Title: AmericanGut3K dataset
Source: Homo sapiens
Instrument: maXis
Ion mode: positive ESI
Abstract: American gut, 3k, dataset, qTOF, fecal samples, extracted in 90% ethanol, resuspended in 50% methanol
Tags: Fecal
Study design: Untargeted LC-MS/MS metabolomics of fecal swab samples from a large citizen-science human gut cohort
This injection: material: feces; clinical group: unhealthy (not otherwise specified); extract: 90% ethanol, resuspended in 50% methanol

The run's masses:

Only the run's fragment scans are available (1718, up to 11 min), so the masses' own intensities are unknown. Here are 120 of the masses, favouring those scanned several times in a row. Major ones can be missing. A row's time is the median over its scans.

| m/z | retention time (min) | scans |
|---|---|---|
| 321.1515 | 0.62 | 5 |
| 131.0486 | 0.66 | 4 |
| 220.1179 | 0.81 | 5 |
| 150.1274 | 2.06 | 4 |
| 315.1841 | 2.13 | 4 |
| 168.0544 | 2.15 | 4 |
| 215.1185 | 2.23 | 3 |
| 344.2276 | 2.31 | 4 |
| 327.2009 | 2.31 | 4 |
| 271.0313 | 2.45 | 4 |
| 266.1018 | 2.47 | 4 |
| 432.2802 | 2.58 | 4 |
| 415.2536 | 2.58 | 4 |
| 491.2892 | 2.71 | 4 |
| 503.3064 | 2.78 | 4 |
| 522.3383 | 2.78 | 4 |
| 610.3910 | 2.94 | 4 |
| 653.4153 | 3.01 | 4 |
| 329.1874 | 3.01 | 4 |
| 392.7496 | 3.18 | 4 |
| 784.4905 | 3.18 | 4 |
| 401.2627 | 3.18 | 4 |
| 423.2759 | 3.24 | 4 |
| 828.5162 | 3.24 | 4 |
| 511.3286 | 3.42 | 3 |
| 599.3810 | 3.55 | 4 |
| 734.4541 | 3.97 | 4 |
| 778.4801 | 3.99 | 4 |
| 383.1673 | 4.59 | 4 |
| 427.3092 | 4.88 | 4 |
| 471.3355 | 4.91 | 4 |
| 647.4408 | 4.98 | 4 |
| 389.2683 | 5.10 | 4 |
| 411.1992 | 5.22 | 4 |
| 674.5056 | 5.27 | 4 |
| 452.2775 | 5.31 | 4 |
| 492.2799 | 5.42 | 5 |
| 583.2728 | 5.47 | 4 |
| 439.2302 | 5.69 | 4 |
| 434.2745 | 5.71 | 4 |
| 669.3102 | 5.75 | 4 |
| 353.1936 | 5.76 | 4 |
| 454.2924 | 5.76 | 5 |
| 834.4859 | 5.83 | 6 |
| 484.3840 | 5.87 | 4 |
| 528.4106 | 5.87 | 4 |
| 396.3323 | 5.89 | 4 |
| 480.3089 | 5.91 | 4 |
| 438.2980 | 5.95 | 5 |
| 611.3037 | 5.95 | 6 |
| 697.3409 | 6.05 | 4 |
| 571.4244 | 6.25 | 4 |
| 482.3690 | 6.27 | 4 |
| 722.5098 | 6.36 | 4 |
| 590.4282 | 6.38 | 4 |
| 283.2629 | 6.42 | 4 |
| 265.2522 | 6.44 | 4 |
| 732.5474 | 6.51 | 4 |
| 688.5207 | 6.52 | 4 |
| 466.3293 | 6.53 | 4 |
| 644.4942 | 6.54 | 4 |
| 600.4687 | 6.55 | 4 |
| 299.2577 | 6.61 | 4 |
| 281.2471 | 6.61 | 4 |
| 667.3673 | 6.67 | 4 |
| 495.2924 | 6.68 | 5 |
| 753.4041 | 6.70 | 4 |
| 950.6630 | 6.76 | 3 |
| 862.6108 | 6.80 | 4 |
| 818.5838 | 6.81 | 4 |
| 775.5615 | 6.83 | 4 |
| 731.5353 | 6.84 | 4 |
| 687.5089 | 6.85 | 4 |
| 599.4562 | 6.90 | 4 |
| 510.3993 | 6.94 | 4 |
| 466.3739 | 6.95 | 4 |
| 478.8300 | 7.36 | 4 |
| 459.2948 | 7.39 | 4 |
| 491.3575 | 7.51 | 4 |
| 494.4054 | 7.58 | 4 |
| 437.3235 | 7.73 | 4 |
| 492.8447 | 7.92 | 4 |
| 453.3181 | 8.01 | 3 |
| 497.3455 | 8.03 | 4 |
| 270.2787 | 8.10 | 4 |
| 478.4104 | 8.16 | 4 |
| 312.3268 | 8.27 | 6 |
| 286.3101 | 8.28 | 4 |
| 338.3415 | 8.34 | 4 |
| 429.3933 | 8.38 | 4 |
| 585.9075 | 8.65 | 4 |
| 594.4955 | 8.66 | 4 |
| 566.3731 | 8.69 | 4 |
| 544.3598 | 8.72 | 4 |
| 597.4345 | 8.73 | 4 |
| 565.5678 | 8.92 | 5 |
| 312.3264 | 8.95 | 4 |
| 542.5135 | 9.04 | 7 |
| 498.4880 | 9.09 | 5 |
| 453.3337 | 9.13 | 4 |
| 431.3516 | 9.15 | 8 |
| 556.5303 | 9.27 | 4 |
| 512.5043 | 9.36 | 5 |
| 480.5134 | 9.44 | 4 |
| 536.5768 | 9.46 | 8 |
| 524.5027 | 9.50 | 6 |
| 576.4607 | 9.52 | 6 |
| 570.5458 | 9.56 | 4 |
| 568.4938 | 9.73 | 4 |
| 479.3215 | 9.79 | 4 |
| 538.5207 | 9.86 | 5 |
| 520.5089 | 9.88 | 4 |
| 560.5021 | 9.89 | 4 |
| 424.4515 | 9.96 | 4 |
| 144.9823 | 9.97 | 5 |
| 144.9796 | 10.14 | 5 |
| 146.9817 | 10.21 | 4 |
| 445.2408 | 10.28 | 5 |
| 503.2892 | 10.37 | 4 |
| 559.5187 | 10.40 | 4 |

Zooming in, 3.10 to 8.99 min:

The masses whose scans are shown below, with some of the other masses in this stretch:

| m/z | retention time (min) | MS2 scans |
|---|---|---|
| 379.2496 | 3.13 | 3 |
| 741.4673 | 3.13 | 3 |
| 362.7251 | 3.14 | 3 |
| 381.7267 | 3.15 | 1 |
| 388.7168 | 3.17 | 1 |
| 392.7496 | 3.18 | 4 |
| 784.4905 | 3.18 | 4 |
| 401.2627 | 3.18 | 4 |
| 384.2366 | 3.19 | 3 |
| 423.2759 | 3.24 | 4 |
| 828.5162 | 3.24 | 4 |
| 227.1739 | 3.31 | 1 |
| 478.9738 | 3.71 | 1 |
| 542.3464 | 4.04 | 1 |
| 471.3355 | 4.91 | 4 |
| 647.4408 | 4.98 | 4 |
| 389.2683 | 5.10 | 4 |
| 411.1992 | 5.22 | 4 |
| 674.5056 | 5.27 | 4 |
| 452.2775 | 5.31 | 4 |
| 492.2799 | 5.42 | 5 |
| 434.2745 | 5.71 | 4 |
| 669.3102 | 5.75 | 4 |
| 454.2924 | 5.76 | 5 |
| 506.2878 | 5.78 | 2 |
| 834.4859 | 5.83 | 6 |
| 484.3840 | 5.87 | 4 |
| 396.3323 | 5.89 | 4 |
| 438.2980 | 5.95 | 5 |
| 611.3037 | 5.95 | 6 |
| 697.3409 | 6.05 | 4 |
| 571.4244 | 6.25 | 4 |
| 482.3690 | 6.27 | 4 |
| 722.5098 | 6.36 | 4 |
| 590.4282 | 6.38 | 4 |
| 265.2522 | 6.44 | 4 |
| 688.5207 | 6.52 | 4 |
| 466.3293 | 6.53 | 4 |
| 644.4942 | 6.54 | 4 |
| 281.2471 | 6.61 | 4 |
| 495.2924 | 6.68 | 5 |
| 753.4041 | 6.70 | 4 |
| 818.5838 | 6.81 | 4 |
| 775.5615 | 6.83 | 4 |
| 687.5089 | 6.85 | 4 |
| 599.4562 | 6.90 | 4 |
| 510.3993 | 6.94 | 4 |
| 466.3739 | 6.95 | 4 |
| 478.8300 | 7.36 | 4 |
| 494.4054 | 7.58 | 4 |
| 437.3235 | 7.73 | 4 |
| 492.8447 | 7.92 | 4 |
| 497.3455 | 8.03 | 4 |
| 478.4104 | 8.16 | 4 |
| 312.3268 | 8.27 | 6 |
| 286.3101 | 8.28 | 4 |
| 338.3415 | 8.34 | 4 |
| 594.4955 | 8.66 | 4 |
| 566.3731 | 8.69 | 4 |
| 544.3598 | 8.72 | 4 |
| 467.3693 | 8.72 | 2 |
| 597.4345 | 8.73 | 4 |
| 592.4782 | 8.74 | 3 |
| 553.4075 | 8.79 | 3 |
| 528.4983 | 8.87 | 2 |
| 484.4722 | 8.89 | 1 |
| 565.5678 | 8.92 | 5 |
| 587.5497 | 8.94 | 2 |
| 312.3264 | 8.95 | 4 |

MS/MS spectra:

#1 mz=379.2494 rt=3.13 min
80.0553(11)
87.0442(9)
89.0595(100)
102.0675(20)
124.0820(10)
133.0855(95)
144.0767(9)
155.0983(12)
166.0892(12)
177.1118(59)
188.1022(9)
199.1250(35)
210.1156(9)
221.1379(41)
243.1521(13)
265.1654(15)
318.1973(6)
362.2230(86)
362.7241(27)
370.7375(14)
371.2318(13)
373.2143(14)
Best ion formula, uncertain: C22H35O5+. This scan alone may not settle the call.
Annotated peaks: 87.0442 = C4H7O2+

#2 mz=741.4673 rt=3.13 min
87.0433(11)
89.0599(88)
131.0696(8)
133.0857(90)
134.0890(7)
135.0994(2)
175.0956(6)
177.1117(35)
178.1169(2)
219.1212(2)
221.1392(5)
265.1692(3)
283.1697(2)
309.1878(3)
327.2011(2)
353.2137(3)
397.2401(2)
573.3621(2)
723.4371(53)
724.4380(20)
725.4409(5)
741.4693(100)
Small ions: 89.0599 C4H9O2+, 87.0433 C4H7O2+. Commonly read as 89.0599 (polyethylene glycol unit), though other structures fit.

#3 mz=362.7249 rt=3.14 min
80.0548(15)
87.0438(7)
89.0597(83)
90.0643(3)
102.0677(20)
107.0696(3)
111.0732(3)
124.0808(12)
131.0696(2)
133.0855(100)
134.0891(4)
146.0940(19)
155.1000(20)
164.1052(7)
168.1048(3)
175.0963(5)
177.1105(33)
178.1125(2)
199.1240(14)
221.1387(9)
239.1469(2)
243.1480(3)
Small ions: 89.0597 C4H9O2+, 87.0438 C4H7O2+. Commonly read as 89.0597 (polyethylene glycol unit), though other structures fit.

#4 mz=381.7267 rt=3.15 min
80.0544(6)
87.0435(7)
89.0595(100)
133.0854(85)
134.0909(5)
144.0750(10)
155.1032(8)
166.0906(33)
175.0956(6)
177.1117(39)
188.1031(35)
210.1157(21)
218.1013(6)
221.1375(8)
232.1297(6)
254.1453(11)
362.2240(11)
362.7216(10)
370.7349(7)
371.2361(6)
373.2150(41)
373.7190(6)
Small ions: 89.0595 C4H9O2+, 87.0435 C4H7O2+. Commonly read as 89.0595 (polyethylene glycol unit), though other structures fit.

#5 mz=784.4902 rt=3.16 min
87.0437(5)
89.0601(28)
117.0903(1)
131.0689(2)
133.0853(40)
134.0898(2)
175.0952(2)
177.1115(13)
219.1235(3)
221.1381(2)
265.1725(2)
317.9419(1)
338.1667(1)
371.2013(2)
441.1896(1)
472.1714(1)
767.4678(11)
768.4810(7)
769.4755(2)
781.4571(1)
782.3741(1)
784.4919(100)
Likely HO-PEG17-OH, OCCOCCOCCOCCOCCOCCOCCOCCOCCOCCOCCOCCOCCOCCOCCOCCOCCO (C34H70O18, [M+NH4]+). Class: Organooxygen compounds.
Annotated peaks: 784.4919 = precursor; 371.2013 = C26H27O2+; 221.1381 = C10H21O5+ (*CCOCCOCCOCCOCCO); 219.1235 = C10H19O5+; 175.0952 = C8H15O4+; 133.0853 = C6H13O3+ (*CCOCCOCCO); 89.0601 = C4H9O2+ (*CCOCCO); 87.0437 = C4H7O2+
Candidates for C34H70O18 [M+NH4]+, with the chance of each: 78% HO-PEG17-OH, OCCOCCOCCOCCOCCOCCOCCOCCOCCOCCOCCOCCOCCOCCOCCOCCOCCO; 22% none of these

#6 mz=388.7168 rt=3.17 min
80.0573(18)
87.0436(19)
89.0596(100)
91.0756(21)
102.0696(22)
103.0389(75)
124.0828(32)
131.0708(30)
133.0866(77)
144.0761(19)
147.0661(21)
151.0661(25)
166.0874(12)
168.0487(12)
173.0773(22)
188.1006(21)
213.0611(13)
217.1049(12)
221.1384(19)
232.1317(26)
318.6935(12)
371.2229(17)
Small ions: 144.0761 C5H10N3O2+, 133.0866 C6H13O3+, 131.0708 C6H11O3+, 103.0389 C4H7O3+, 91.0756 C4H11O2+, 89.0596 C4H9O2+, 87.0436 C4H7O2+. Commonly read as 133.0866 (polyethylene glycol unit), 89.0596 (polyethylene glycol unit), though other structures fit.

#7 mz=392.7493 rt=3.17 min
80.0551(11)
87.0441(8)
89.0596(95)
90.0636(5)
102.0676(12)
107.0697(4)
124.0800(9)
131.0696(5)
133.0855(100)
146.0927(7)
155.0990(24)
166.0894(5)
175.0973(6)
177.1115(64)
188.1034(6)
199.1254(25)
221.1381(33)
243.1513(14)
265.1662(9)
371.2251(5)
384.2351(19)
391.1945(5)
Small ions: 89.0596 C4H9O2+, 87.0441 C4H7O2+. Commonly read as 89.0596 (polyethylene glycol unit), though other structures fit.

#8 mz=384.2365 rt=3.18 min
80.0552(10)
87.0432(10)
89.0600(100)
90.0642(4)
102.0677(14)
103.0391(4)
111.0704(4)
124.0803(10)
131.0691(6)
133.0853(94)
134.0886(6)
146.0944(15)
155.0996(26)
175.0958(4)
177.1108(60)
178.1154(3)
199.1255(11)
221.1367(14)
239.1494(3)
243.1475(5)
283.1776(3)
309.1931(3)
Best ion formula, uncertain: C20H34NO6+. This scan alone may not settle the call.
Annotated peaks: 221.1367 = C10H21O5+; 133.0853 = C6H13O3+; 131.0691 = C6H11O3+; 103.0391 = C4H7O3+; 89.0600 = C4H9O2+; 87.0432 = C4H7O2+

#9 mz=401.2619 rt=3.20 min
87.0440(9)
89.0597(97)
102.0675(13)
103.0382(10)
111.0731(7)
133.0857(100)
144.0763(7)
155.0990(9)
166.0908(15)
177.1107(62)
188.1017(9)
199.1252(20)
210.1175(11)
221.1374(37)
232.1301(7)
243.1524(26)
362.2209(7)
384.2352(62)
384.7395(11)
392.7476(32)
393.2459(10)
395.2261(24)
Losses from the precursor: NH3 to 384.2352. Small ions: 103.0382 C4H7O3+, 89.0597 C4H9O2+, 87.0440 C4H7O2+. Commonly read as 89.0597 (polyethylene glycol unit), though other structures fit.

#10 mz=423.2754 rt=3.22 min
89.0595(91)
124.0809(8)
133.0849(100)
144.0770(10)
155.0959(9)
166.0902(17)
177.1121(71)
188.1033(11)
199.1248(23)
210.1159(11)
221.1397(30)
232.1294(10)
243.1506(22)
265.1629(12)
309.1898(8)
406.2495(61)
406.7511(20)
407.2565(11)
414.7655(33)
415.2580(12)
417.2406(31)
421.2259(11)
Losses from the precursor: NH3 to 406.2495. Small ions: 89.0595 C4H9O2+. Commonly read as 89.0595 (polyethylene glycol unit), though other structures fit.

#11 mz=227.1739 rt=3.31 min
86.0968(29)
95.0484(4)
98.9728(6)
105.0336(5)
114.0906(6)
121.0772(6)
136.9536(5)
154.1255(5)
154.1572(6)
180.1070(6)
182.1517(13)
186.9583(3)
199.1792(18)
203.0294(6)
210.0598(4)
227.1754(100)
Ion C12H23N2O2+, likely [M+H]+ of C12H22N2O2; structure open. Class: Carboxylic acids and derivatives. This scan alone may not settle the call.
Annotated peaks: 227.1754 = precursor; 199.1792 = C11H23N2O+ loss of CO; 114.0906 = C6H12NO+; 105.0336 = C7H5O+; 95.0484 = C6H7O+; 86.0968 = C5H12N+
Candidates for C12H22N2O2 [M+H]+, with the chance of each: 24% Cyclo(L-leucyl-leucyl), CC(C)CC1NC(=O)C(CC(C)C)NC1=O; 6% Cyclo-(Leu-Ile), CCC(C)C1N=C(O)C(CC(C)C)N=C1O; 5% cyclo(L-isoleucyl-isoleucyl), CCC(C)C1NC(=O)C(C(C)CC)NC1=O; 4% 3,3,6,6-tetraethylpiperazine-2,5-dione, CCC1(CC)NC(=O)C(CC)(CC)NC1=O; 61% none of these

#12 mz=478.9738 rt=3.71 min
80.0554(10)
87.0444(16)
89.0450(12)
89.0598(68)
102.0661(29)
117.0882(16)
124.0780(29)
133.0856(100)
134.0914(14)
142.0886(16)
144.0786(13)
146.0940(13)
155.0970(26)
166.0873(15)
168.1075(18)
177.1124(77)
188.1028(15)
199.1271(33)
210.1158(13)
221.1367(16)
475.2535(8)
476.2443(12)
Small ions: 89.0598 C4H9O2+, 87.0444 C4H7O2+. Commonly read as 89.0598 (polyethylene glycol unit), though other structures fit.

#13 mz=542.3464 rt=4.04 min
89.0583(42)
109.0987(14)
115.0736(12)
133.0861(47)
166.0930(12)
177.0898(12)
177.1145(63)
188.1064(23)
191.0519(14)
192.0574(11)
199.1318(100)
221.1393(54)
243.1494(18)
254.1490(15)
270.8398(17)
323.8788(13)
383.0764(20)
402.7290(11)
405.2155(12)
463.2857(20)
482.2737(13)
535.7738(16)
Best ion formula, uncertain: C30H49NNaO6+. This ion alone may not settle the call.
Annotated peaks: 199.1318 = C11H19O3+; 192.0574 = C14H8O+•; 191.0519 = C5H12NaO6+; 188.1064 = C12H14NO+; 177.0898 = C11H13O2+

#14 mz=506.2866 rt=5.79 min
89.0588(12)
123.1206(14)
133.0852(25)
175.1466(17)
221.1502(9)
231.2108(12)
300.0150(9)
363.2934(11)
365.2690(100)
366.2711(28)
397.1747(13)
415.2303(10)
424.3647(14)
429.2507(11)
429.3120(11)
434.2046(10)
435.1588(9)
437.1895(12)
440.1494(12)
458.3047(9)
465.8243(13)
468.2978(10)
Best ion formula, uncertain: C24H45NO8P+. Class: Glycerophospholipids.
Annotated peaks: 365.2690 = C22H37O4+; 231.2108 = C17H27+; 175.1466 = C13H19+; 133.0852 = C6H13O3+; 89.0588 = C4H9O2+

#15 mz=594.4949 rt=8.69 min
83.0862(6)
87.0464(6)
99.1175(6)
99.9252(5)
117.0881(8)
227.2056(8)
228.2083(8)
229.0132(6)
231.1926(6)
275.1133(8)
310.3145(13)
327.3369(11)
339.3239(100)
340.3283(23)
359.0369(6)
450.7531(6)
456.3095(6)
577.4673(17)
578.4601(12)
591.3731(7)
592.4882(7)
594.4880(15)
Best ion formula, uncertain: C32H68NO8+. This scan alone may not settle the call. Much of the strong signal is not assigned to this ion.

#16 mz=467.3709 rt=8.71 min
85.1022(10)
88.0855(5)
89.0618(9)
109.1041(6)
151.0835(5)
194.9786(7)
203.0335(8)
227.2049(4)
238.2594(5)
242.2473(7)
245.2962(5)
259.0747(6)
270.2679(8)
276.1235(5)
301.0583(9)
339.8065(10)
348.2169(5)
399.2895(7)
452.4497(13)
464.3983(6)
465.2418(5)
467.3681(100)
Best ion formula, uncertain: C26H52NaO5+. This ion alone may not settle the call.

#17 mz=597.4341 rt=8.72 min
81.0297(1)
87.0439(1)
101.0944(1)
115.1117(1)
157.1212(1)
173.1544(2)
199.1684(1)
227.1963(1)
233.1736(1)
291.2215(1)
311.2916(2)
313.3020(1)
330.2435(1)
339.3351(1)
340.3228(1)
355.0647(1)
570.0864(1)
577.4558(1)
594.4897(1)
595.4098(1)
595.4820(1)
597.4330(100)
Best ion formula, uncertain: C32H62NaO8+. This ion alone may not settle the call.

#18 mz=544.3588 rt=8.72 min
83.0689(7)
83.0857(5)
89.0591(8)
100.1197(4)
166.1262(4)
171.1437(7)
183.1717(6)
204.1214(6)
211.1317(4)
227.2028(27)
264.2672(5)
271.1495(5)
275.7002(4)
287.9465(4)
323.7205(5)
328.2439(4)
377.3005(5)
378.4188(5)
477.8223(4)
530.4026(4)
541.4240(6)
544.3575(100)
Small ions: 89.0591 C4H9O2+, 83.0857 C6H11+. Commonly read as 89.0591 (polyethylene glycol unit), though other structures fit.

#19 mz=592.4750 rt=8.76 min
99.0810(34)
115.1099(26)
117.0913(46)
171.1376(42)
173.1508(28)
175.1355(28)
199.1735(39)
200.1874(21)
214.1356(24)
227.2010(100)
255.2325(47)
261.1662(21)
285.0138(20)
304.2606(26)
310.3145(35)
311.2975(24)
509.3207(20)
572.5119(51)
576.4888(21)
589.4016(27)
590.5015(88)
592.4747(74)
Best ion formula, uncertain: C32H66NO8+. This scan alone may not settle the call.

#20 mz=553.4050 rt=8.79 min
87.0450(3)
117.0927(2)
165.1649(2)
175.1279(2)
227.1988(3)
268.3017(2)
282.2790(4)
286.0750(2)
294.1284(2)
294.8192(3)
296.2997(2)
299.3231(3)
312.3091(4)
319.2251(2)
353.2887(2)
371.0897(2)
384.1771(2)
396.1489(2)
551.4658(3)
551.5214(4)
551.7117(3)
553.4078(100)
Best ion formula, uncertain: C30H58NaO7+. This ion alone may not settle the call.

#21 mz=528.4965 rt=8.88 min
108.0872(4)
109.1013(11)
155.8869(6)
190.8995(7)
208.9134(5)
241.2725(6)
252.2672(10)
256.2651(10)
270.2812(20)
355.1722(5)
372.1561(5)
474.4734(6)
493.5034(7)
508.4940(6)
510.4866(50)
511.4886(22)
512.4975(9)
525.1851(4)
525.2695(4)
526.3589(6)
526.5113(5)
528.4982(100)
Best ion formula, uncertain: C32H66NO4+.

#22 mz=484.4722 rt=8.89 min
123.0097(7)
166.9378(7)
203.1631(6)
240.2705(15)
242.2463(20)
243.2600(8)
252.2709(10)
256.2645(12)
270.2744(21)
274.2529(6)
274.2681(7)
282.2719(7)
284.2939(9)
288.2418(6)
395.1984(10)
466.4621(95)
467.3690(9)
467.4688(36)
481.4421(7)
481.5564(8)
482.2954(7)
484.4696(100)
Ion C30H62NO3+, likely [M+H]+ of C30H61NO3; structure open. Class: Sphingolipids.
Annotated peaks: 484.4696 = precursor; 466.4621 = C30H60NO2+ loss of H2O; 284.2939 = C18H38NO+; 256.2645 = C16H34NO+; 242.2463 = C15H32NO+; 203.1631 = C11H23O3+

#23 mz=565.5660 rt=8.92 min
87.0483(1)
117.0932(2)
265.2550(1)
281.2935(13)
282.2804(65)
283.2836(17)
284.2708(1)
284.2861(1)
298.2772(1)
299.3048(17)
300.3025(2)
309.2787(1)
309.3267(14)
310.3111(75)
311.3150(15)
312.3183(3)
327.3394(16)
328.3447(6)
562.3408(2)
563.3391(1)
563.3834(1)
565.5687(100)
Likely N-[2-(hexadecanoylamino)ethyl]octadecanamide, CCCCCCCCCCCCCCCCCC(=O)NCCNC(=O)CCCCCCCCCCCCCCC or a close isomer (C36H72N2O2, [M+H]+). Class: Fatty Acyls. This scan alone may not settle the call.
Annotated peaks: 565.5687 = precursor; 310.3111 = C20H40NO+; 309.3267 = C20H41N2+; 299.3048 = C18H39N2O+; 282.2804 = C18H36NO+; 281.2935 = C18H37N2+

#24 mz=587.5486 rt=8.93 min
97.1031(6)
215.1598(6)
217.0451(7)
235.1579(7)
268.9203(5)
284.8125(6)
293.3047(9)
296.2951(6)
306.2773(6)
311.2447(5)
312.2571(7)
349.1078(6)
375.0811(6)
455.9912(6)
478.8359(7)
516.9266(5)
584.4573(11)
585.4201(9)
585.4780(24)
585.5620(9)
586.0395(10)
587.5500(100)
Appears at about the same time as scan 23, and together they fit one molecule, C36H72N2O2, as [M+H]+ there and [M+Na]+ here. That would make the ion C36H72N2NaO2+.

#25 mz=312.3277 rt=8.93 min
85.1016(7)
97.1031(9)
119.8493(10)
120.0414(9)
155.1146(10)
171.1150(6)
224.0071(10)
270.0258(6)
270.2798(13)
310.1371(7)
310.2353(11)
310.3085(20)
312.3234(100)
Best ion formula, uncertain: C20H42NO+. This scan alone may not settle the call.

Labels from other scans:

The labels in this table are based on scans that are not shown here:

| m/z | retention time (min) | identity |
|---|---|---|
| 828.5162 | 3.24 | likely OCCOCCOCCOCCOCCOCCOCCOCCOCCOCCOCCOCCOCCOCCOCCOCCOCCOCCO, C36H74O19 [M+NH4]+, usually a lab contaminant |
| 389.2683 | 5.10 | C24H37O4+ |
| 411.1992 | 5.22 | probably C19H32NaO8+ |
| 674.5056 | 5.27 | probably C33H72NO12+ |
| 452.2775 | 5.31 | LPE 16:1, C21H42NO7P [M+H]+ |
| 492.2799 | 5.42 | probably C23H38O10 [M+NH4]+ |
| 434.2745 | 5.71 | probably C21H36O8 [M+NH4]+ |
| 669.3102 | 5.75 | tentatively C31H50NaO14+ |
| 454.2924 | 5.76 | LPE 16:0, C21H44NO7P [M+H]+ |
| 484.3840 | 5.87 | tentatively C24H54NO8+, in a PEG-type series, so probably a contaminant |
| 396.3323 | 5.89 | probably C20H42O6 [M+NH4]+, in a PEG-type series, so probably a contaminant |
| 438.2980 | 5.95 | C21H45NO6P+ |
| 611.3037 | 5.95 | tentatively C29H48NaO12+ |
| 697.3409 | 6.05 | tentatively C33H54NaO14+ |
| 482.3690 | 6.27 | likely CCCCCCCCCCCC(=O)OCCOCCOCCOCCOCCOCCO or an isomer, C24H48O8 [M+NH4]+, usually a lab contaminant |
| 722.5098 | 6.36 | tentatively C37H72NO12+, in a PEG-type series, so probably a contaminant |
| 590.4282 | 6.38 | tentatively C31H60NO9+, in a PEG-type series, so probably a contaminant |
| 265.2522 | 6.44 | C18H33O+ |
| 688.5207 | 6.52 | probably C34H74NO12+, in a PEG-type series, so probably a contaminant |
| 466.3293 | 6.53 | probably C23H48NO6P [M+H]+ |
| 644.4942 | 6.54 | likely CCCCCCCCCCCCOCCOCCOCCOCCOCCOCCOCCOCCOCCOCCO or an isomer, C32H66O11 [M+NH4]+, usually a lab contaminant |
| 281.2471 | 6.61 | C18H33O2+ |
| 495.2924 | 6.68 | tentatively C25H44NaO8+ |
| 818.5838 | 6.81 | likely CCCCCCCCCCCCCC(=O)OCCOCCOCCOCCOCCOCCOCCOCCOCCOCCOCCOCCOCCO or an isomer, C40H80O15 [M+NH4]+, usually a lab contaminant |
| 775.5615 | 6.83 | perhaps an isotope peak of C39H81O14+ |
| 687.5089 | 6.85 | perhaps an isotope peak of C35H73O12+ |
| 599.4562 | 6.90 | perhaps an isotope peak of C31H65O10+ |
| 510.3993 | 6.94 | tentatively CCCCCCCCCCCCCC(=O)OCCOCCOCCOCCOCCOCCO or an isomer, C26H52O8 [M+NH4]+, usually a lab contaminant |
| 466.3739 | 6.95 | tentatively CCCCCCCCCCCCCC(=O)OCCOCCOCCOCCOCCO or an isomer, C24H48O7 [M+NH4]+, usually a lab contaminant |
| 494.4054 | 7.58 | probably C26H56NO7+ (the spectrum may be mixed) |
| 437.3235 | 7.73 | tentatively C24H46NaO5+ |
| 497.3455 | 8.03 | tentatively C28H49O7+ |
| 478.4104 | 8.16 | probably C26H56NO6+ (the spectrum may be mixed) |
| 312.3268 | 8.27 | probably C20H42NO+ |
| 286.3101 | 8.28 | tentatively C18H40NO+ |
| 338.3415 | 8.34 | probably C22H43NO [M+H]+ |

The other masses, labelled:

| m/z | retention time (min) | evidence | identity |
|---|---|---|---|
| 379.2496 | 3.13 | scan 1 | tentatively C22H35O5+, in a PEG-type series, so probably a contaminant |
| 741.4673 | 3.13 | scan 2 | unknown |
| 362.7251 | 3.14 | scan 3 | unknown |
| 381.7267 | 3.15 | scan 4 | unknown |
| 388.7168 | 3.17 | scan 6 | unknown |
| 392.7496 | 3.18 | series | probably a PEG-type polymer or detergent, one of a series 44.026 Da apart in neutral mass |
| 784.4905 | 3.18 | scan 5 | likely HO-PEG17-OH, C34H70O18 [M+NH4]+, usually a lab contaminant |
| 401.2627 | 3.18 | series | probably a PEG-type polymer or detergent, one of a series 44.026 Da apart in neutral mass |
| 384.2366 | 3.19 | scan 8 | tentatively C20H34NO6+ |
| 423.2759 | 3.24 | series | probably a PEG-type polymer or detergent, one of a series 44.026 Da apart in neutral mass |
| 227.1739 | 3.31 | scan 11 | probably C12H22N2O2 [M+H]+ |
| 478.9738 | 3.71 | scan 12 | unknown |
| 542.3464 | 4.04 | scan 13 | tentatively C30H49NNaO6+ |
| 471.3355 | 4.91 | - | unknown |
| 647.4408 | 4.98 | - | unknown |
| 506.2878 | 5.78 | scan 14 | tentatively C24H45NO8P+ |
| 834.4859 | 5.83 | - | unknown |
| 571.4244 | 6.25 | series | probably a PEG-type polymer or detergent, one of a series 44.026 Da apart in neutral mass |
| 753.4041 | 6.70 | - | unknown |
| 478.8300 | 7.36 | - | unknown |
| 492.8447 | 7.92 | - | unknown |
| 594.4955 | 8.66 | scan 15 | tentatively C32H68NO8+ (the spectrum may be mixed) |
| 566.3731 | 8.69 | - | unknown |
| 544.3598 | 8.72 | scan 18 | unknown |
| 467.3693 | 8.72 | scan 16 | tentatively C26H52NaO5+ |
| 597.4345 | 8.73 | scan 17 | tentatively C32H62NaO8+ |
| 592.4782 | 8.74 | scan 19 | tentatively C32H66NO8+ |
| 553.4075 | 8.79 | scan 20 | tentatively C30H58NaO7+ |
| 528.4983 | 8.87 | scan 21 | tentatively C32H66NO4+ |
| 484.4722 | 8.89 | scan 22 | probably C30H61NO3 [M+H]+ |
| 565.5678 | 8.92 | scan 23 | likely N-[2-(hexadecanoylamino)ethyl]octadecanamide or an isomer, C36H72N2O2 [M+H]+, usually a lab contaminant |
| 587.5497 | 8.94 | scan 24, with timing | probably [M+Na]+ of the molecule that gives 565.5678 (likely N-[2-(hexadecanoylamino)ethyl]octadecanamide or an isomer), usually a lab contaminant |
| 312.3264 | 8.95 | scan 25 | tentatively C20H42NO+ |

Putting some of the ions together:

- At 8.92 min, 2 masses probably come from one molecule, likely N-[2-(hexadecanoylamino)ethyl]octadecanamide or an isomer (C36H72N2O2), usually a lab contaminant: 565.5678 [M+H]+ and 587.5497 [M+Na]+.